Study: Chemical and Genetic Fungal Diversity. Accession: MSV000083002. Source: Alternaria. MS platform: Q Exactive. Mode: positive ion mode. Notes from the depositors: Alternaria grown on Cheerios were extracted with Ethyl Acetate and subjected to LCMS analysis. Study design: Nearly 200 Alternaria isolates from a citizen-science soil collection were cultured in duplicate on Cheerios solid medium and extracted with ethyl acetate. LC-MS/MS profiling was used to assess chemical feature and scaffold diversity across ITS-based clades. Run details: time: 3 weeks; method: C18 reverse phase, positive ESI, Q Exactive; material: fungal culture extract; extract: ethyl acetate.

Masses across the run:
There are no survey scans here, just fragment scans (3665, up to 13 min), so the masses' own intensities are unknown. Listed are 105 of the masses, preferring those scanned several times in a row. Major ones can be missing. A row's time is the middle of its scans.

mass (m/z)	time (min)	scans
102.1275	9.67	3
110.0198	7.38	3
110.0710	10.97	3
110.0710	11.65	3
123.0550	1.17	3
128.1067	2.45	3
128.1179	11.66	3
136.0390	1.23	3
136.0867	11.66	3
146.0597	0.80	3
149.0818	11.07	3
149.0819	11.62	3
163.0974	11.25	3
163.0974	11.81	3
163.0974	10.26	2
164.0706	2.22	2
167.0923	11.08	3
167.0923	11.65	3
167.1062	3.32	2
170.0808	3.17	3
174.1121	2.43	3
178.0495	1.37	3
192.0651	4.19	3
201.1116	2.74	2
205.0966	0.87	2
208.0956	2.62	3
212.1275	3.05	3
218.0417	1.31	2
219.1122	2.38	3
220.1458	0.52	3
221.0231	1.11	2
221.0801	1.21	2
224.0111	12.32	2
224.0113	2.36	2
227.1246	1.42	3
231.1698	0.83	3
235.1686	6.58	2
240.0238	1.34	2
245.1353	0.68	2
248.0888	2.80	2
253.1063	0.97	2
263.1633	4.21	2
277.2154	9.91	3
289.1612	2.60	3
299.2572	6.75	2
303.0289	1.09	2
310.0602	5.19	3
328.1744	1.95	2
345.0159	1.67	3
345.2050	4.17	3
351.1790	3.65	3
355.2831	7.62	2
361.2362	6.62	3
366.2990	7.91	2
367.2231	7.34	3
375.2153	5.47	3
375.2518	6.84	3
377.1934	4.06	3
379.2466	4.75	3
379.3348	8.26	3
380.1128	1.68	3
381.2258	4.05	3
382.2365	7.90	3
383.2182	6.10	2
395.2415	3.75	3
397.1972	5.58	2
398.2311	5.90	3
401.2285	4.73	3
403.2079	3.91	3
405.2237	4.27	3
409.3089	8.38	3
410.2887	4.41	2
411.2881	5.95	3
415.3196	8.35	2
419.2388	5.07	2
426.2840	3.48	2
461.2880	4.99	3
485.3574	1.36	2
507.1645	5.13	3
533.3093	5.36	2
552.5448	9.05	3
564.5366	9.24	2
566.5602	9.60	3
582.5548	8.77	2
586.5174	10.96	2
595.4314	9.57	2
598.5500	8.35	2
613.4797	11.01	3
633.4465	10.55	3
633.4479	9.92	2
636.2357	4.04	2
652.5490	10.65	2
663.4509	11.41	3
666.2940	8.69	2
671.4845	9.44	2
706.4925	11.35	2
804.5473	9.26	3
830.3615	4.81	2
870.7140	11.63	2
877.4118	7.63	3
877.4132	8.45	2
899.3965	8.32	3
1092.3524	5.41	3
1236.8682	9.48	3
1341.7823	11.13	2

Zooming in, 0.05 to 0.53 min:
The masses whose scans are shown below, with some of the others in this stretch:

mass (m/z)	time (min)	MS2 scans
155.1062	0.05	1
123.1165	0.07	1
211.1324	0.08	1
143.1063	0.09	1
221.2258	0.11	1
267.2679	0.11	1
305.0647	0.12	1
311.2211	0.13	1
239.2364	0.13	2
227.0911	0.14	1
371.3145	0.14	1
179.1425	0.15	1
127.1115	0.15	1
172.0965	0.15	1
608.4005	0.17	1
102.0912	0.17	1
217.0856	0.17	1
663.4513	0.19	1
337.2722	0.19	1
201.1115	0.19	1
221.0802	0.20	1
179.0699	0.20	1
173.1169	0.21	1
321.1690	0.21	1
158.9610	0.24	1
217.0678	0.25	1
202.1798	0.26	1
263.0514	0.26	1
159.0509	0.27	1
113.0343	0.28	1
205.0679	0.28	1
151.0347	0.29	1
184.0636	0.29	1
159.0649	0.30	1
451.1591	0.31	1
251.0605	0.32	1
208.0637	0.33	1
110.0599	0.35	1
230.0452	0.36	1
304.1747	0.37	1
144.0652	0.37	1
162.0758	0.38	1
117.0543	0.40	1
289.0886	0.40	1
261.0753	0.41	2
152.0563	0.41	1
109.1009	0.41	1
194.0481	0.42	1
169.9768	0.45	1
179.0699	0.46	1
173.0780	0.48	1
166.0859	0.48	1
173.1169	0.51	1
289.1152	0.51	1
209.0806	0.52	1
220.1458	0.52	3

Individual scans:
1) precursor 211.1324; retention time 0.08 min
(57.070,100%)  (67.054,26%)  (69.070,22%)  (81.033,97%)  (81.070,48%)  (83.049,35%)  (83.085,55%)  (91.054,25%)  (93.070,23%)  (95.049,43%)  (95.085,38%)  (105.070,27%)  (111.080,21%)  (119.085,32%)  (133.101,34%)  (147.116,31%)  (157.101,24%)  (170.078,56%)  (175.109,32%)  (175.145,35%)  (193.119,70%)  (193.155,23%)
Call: Precursor loses 3 H2O to 157.101, CH2O2 + H2O to 147.116. By mass alone: 147.116 C11H15+, 133.101 C10H13+, 119.085 C9H11+, 111.080 C7H11O+, 105.070 C8H9+, 95.085 C7H11+, 95.049 C6H7O+, 93.070 C7H9+, 91.054 C7H7+, 83.085 C6H11+, 83.049 C5H7O+, 81.070 C6H9+, 81.033 C5H5O+, 69.070 C5H9+, 67.054 C5H7+, 57.070 C4H9+. Possible markers: 91.054 (benzyl or tropylium).

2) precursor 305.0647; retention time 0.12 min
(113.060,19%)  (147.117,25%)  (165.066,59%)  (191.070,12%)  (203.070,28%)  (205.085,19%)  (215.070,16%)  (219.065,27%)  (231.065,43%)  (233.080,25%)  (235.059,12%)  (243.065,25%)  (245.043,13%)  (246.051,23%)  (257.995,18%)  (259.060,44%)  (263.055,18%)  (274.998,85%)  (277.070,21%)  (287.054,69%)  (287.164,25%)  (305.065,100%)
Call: C15H13O7+; most likely C15H12O7 as [M+H]+. No structure assigned. Confidence 0.77.
Peaks: 191.070: C11H11O3+; 203.070: C12H11O3+; 205.085: C12H13O3+ (C3O4 lost); 215.070: C13H11O3+ (C2H2O4 lost); 219.065: C12H11O4+ (C3H2O3 lost); 231.065: C13H11O4+ (C2H2O3 lost); 233.080: C13H13O4+ (C2O3 lost); 235.059: C12H11O5+ (C3H2O2 lost); 243.065: C14H11O4+ (CH2O3 lost); 245.043: C13H9O5+ (C2H4O2 lost); 246.051: C13H10O5+•; 259.060: C14H11O5+ (CH2O2 lost); 263.055: C13H11O6+ (C2H2O lost); 277.070: C14H13O6+ (CO lost); 287.054: C15H11O6+ (H2O lost); 305.065: C15H13O7+ precursor

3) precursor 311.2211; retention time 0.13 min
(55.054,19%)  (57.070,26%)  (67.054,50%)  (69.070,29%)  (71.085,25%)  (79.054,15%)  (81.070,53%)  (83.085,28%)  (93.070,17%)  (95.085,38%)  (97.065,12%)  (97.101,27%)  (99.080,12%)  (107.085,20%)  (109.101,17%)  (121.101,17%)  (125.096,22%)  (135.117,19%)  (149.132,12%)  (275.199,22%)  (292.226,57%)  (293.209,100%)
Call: Composition C18H31O4+; not identified further. Confidence 1.00.
Peaks: 55.054: C4H7+; 57.070: C4H9+; 67.054: C5H7+; 69.070: C5H9+; 71.085: C5H11+; 79.054: C6H7+; 81.070: C6H9+; 83.085: C6H11+; 93.070: C7H9+; 95.085: C7H11+; 97.065: C6H9O+; 97.101: C7H13+; 99.080: C6H11O+; 107.085: C8H11+; 109.101: C8H13+; 125.096: C8H13O+; 135.117: C10H15+; 149.132: C11H17+; 275.199: C18H27O2+ (2 H2O lost)

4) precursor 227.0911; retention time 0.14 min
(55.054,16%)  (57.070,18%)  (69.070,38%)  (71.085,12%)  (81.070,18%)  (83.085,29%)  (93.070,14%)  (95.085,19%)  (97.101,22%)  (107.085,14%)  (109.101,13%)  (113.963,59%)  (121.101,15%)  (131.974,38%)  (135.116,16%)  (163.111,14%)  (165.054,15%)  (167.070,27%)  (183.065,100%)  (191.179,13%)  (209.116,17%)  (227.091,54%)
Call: C11H15O5+; most likely C11H14O5 as [M+H]+. No structure assigned. Confidence 0.81.
Peaks: 55.054: C4H7+; 57.070: C4H9+; 69.070: C5H9+; 71.085: C5H11+; 81.070: C6H9+; 83.085: C6H11+; 93.070: C7H9+; 95.085: C7H11+; 97.101: C7H13+; 107.085: C8H11+; 109.101: C8H13+; 165.054: C9H9O3+ (C2H6O2 lost); 167.070: C9H11O3+ (C2H4O2 lost); 183.065: C9H11O4+ (C2H4O lost); 227.091: C11H15O5+ precursor

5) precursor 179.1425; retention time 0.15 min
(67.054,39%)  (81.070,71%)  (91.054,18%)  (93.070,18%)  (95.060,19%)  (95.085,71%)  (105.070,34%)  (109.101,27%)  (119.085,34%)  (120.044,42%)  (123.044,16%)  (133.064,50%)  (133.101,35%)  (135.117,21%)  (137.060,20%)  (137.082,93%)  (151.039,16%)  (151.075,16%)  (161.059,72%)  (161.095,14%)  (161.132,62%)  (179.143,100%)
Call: Composition C12H19O+; not identified further. Confidence 1.00.
Peaks: 67.054: C5H7+; 81.070: C6H9+ (C6H10O lost); 91.054: C7H7+ (C5H12O lost); 93.070: C7H9+ (C5H10O lost); 95.085: C7H11+ (C5H8O lost); 105.070: C8H9+ (C4H10O lost); 109.101: C8H13+ (C4H6O lost); 119.085: C9H11+ (C3H8O lost); 133.101: C10H13+ (C2H6O lost); 135.117: C10H15+ (C2H4O lost); 161.132: C12H17+ (H2O lost); 179.143: C12H19O+ precursor

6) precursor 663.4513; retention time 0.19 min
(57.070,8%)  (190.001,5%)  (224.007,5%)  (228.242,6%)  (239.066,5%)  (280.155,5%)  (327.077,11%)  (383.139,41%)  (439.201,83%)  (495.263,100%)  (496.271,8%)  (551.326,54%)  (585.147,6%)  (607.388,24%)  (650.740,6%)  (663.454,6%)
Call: [M+H]+ of C42H63O4P; probably Tris(2,4-di-tert-butylphenyl)phosphate, CC(C)(C)c1ccc(OP(=O)(Oc2ccc(C(C)(C)C)cc2C(C)(C)C)Oc2ccc(C(C)(C)C)cc2C(C)(C)C)c(C(C)(C)C)c1 or a near isomer. Confidence 0.77. Likely class: Organic phosphoric acids and derivatives.
Peaks: 57.070: C4H9+; 327.077: C18H16O4P+; 383.139: C22H24O4P+; 439.201: C26H32O4P+; 495.263: C30H40O4P+; 551.326: C34H48O4P+; 607.388: C38H56O4P+ (C4H8 lost); 663.454: C42H64O4P+ precursor
Structure candidates for C42H63O4P [M+H]+, most likely first: Tris(2,4-di-tert-butylphenyl)phosphate, CC(C)(C)c1ccc(OP(=O)(Oc2ccc(C(C)(C)C)cc2C(C)(C)C)Oc2ccc(C(C)(C)C)cc2C(C)(C)C)c(C(C)(C)C)c1, p=0.30; tris(3,5-ditert-butylphenyl) phosphate, CC(C)(C)c1cc(OP(=O)(Oc2cc(C(C)(C)C)cc(C(C)(C)C)c2)Oc2cc(C(C)(C)C)cc(C(C)(C)C)c2)cc(C(C)(C)C)c1, p=0.05; tris[2-(2,4,4-trimethylpentan-2-yl)phenyl] phosphate, CC(C)(C)CC(C)(C)c1ccccc1OP(=O)(Oc1ccccc1C(C)(C)CC(C)(C)C)Oc1ccccc1C(C)(C)CC(C)(C)C, p=0.05; something else, p=0.60

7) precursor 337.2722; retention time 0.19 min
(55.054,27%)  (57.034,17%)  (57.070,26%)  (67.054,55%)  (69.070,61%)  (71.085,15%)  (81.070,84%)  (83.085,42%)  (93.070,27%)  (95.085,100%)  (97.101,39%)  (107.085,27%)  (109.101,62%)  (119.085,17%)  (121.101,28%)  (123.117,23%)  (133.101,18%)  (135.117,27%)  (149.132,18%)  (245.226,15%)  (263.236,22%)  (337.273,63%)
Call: Tentatively the lipid MG 18:2 (C21H38O4, [M+H-H2O]+). Confidence 0.70.
Peaks: 55.054: C4H7+; 57.034: C3H5O+; 57.070: C4H9+; 67.054: C5H7+; 69.070: C5H9+; 71.085: C5H11+; 81.070: C6H9+; 83.085: C6H11+; 93.070: C7H9+; 95.085: C7H11+; 97.101: C7H13+; 107.085: C8H11+; 109.101: C8H13+; 119.085: C9H11+; 123.117: C9H15+; 133.101: C10H13+; 135.117: C10H15+; 149.132: C11H17+; 245.226: C18H29+ (C3H8O3 lost); 263.236: C18H31O+ (C3H6O2 lost); 337.273: C21H37O3+ precursor

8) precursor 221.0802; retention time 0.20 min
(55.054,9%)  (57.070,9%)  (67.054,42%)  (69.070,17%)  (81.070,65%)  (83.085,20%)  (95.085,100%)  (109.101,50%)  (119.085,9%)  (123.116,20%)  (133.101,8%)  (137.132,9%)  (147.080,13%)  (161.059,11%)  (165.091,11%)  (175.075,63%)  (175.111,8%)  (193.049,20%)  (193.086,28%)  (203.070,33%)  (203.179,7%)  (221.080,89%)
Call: Composition C12H13O4+; not identified further. Possibly formed in the source. Confidence 0.99.
Peaks: 55.054: C4H7+; 57.070: C4H9+; 67.054: C5H7+; 69.070: C5H9+; 81.070: C6H9+; 119.085: C9H11+; 133.101: C10H13+ (C2O4 lost); 147.080: C10H11O+ (C2H2O3 lost); 161.059: C10H9O2+ (C2H4O2 lost); 165.091: C10H13O2+ (C2O2 lost); 175.075: C11H11O2+ (CH2O2 lost); 193.049: C10H9O4+ (C2H4 lost); 193.086: C11H13O3+ (CO lost); 203.070: C12H11O3+ (H2O lost); 221.080: C12H13O4+ precursor

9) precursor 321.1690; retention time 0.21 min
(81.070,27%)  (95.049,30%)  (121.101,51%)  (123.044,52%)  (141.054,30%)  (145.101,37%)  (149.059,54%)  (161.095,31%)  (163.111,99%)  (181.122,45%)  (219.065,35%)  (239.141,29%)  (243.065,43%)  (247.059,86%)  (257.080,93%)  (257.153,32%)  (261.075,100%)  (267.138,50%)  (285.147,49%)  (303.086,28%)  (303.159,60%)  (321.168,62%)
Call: C18H25O5+; most likely C18H24O5 as [M+H]+. No structure assigned. Confidence 0.73.
Peaks: 81.070: C6H9+; 95.049: C6H7O+; 123.044: C7H7O2+; 141.054: C7H9O3+; 145.101: C11H13+; 149.059: C9H9O2+; 161.095: C11H13O+; 163.111: C11H15O+; 181.122: C11H17O2+; 219.065: C12H11O4+; 239.141: C17H19O+; 257.153: C17H21O2+ (CH2O2 + H2O lost); 267.138: C18H19O2+ (3 H2O lost); 285.147: C18H21O3+ (2 H2O lost); 303.159: C18H23O4+ (H2O lost); 321.168: C18H25O5+ precursor

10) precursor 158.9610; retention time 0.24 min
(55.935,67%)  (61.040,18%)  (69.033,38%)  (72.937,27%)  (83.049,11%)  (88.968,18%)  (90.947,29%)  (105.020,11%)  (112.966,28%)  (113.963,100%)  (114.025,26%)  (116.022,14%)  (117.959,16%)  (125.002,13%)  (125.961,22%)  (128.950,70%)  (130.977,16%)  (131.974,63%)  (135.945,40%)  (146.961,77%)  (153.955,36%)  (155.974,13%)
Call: Likely inorganic or metal-containing ion. Confidence 0.80.

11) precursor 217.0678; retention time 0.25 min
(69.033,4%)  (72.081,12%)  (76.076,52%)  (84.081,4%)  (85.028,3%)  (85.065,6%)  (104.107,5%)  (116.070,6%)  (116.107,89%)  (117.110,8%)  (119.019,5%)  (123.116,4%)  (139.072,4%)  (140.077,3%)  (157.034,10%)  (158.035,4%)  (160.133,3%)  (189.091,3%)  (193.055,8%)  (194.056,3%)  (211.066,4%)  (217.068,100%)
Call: Tentative composition C7H14NaO6+. This scan alone may not settle the call.

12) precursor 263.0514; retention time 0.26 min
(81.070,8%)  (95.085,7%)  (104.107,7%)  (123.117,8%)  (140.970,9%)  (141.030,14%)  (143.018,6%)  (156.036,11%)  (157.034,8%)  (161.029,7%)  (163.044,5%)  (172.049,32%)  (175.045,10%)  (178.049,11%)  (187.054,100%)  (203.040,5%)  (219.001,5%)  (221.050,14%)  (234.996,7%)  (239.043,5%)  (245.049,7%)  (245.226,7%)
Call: By mass alone: 95.085 C7H11+, 81.070 C6H9+.

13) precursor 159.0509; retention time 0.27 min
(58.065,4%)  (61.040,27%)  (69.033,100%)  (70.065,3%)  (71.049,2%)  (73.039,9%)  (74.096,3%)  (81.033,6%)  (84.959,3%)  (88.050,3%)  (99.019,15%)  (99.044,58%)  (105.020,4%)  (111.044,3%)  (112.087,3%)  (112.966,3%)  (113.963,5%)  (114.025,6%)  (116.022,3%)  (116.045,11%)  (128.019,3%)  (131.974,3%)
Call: C4H7N4O3+; most likely C4H6N4O3 as [M+H]+. No structure assigned.

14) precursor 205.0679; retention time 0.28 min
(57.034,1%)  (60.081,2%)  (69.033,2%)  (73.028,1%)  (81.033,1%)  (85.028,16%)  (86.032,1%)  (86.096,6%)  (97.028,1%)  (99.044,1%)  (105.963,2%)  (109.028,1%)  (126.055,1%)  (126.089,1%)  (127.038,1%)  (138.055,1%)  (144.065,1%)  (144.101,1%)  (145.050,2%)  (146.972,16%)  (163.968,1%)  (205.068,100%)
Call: By mass alone: 138.055 C7H8NO2+, 126.055 C6H8NO2+, 69.033 C4H5O+.

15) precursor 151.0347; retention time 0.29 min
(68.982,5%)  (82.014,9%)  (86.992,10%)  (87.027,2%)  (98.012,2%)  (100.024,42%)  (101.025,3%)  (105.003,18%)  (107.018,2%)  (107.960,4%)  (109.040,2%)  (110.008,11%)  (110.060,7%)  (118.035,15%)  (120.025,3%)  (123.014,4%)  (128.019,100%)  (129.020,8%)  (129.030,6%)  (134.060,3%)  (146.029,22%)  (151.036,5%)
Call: Likely magnesium adduct ion: MgC5H7N2O2+. Confidence 0.79.

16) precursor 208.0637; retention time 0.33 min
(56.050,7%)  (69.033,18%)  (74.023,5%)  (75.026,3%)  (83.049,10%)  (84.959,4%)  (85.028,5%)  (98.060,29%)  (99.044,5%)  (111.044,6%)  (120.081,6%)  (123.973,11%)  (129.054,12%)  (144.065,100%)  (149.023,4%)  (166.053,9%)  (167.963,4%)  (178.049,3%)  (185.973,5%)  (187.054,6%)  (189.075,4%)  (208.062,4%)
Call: C7H14NO4S+; most likely C7H13NO4S as [M+H]+. No structure assigned. Confidence 0.99. Likely class: Carboxylic acids and derivatives.
Peaks: 56.050: C3H6N+; 69.033: C4H5O+; 74.023: C2H4NO2+; 83.049: C5H7O+; 85.028: C4H5O2+; 98.060: C5H8NO+; 99.044: C5H7O2+; 111.044: C6H7O2+; 129.054: C6H9O3+ (CH5NOS lost); 144.065: C6H10NO3+ (CH4OS lost); 166.053: C5H12NO3S+ (C2H2O lost); 208.062: C7H14NO4S+ precursor
Structure candidates for C7H13NO4S [M+H]+, most likely first: N-Acetylmethionine sulfoxide, CC(=O)NC(CCS(C)=O)C(=O)O, p=0.46; something else, p=0.54

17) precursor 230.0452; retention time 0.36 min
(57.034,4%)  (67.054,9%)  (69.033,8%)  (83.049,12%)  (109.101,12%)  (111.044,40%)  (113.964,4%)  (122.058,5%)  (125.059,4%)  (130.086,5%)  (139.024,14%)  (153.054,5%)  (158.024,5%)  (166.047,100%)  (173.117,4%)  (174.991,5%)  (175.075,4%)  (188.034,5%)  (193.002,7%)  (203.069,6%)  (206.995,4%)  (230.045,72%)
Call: Appears at about the same time as scan 16, and together they fit one molecule, C7H13NO4S, as [M+H]+ there and [M+Na]+ here. That would make the ion C7H13NNaO4S+.
Peaks: 57.034: C3H5O+; 67.054: C5H7+; 69.033: C4H5O+; 83.049: C5H7O+; 111.044: C6H7O2+; 122.058: C5H9NNaO+; 125.059: C7H9O2+; 130.086: C6H12NO2+ (CHNaO2S lost); 158.024: C4H9NNaO2S+ (C3H4O2 lost); 166.047: C6H9NNaO3+ (CH4OS lost); 188.034: C5H11NNaO3S+ (C2H2O lost); 230.045: C7H13NNaO4S+ precursor
Structure candidates for C7H13NO4S [M+Na]+, most likely first: N-Acetylmethionine sulfoxide, CC(=O)NC(CCS(C)=O)C(=O)O, p=0.11; something else, p=0.89

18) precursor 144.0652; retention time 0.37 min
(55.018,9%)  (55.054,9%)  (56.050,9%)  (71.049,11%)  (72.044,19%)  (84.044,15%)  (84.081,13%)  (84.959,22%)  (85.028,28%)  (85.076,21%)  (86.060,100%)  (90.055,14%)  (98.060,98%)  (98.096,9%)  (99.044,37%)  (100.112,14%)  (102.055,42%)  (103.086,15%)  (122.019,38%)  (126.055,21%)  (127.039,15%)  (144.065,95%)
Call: Composition C6H10NO3+; not identified further. Possibly formed in the source. Confidence 0.99.
Peaks: 55.018: C3H3O+ (C3H7NO2 lost); 55.054: C4H7+ (C2H3NO3 lost); 56.050: C3H6N+ (C3H4O3 lost); 71.049: C4H7O+ (C2H3NO2 lost); 72.044: C3H6NO+ (C3H4O2 lost); 84.044: C4H6NO+ (C2H4O2 lost); 85.028: C4H5O2+ (C2H5NO lost); 86.060: C4H8NO+ (C2H2O2 lost); 90.055: C3H8NO2+ (C3H2O lost); 98.060: C5H8NO+ (CH2O2 lost); 99.044: C5H7O2+ (CH3NO lost); 102.055: C4H8NO2+ (C2H2O lost); 126.055: C6H8NO2+ (H2O lost); 127.039: C6H7O3+ (NH3 lost); 144.065: C6H10NO3+ precursor

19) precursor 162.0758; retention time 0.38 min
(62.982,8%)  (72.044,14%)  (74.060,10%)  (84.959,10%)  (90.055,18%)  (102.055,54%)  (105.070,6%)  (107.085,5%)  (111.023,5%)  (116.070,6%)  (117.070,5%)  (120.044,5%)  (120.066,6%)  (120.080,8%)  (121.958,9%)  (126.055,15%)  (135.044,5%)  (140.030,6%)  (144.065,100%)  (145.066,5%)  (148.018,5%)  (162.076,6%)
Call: C6H12NO4+; most likely C6H11NO4 as [M+H]+. No structure assigned. Confidence 0.91.
Peaks: 72.044: C3H6NO+ (C3H6O3 lost); 74.060: C3H8NO+ (C3H4O3 lost); 90.055: C3H8NO2+ (C3H4O2 lost); 102.055: C4H8NO2+ (C2H4O2 lost); 116.070: C5H10NO2+ (CH2O2 lost); 120.066: C4H10NO3+ (C2H2O lost); 126.055: C6H8NO2+ (2 H2O lost); 144.065: C6H10NO3+ (H2O lost); 162.076: C6H12NO4+ precursor

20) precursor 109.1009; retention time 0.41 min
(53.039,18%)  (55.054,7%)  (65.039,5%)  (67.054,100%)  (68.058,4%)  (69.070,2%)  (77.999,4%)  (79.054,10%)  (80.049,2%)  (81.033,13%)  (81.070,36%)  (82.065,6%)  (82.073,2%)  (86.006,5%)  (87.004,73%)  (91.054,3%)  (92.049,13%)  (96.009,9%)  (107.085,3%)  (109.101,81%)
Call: Composition C8H13+; not identified further. Possibly formed in the source. Confidence 1.00.
Peaks: 53.039: C4H5+ (C4H8 lost); 55.054: C4H7+ (C4H6 lost); 65.039: C5H5+ (C3H8 lost); 67.054: C5H7+ (C3H6 lost); 79.054: C6H7+ (C2H6 lost); 81.070: C6H9+ (C2H4 lost); 109.101: C8H13+ precursor

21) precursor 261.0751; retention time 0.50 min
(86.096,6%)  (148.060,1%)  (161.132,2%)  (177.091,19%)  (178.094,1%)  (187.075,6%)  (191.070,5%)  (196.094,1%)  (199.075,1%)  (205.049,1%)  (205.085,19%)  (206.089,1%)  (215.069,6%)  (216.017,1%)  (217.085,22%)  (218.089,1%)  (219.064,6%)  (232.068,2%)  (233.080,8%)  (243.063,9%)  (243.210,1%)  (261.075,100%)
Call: Best formula C14H12O5 as [M+H]+; not identified further.
Peaks: 177.091: C11H13O2+ (C3O3 lost); 187.075: C12H11O2+ (C2H2O3 lost); 191.070: C11H11O3+ (C3H2O2 lost); 199.075: C13H11O2+ (CH2O3 lost); 205.049: C11H9O4+ (C3H4O lost); 205.085: C12H13O3+ (C2O2 lost); 215.069: C13H11O3+ (CH2O2 lost); 217.085: C13H13O3+ (CO2 lost); 219.064: C12H11O4+ (C2H2O lost); 233.080: C13H13O4+ (CO lost); 261.075: C14H13O5+ precursor

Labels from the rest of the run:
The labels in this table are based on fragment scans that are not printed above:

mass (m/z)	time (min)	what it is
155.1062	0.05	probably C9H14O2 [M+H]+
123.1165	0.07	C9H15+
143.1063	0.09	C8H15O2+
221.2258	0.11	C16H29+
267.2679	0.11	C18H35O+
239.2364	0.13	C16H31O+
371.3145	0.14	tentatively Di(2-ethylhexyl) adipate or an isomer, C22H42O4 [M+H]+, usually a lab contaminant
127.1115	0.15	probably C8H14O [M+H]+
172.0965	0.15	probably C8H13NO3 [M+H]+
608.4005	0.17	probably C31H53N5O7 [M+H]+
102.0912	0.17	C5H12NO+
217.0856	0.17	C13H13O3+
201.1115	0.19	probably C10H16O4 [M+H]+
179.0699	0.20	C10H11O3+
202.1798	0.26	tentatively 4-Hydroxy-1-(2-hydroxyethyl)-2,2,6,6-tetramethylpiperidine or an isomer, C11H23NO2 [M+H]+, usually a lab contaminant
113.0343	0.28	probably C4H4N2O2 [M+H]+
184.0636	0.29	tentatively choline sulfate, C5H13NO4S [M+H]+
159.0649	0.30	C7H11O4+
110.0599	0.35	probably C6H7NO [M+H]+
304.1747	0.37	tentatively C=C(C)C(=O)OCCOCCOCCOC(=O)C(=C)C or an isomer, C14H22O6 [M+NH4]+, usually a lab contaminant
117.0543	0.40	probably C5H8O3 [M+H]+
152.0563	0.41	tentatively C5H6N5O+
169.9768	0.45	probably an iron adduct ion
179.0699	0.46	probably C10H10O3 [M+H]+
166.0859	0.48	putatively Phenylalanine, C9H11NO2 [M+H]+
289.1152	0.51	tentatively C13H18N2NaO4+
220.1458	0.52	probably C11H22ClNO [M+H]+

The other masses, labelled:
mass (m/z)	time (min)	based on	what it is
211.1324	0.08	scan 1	not assigned
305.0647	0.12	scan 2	probably C15H12O7 [M+H]+
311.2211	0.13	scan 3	C18H31O4+
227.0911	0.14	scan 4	probably C11H14O5 [M+H]+
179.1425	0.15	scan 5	C12H19O+
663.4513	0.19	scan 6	likely Tris(2,4-di-tert-butylphenyl)phosphate or an isomer, C42H63O4P [M+H]+, usually a lab contaminant
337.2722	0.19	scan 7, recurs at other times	tentatively MG 18:2, C21H38O4 [M+H-H2O]+ (perhaps background, or a peak's tail)
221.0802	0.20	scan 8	C12H13O4+
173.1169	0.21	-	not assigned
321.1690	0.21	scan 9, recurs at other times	probably C18H24O5 [M+H]+ (perhaps background, or a peak's tail)
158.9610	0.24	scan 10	probably an inorganic or metal-containing ion
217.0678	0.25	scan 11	tentatively C7H14NaO6+
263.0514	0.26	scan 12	not assigned
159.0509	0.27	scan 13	probably C4H6N4O3 [M+H]+
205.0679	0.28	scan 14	not assigned
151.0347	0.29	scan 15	probably a magnesium adduct ion
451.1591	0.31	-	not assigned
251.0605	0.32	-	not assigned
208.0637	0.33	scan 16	probably C7H13NO4S [M+H]+
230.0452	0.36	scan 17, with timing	probably [M+Na]+ of the molecule that gives 208.0637 (C7H13NO4S)
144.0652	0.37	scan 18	C6H10NO3+
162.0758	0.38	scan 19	probably C6H11NO4 [M+H]+
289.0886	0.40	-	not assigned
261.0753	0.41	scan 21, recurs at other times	probably C14H12O5 [M+H]+ (perhaps background, or a peak's tail)
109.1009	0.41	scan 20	C8H13+
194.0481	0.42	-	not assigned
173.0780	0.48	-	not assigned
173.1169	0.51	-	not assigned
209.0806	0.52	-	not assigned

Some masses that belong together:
- At 0.33 min, 2 masses probably come from one molecule, C7H13NO4S: 208.0637 [M+H]+ and 230.0452 [M+Na]+.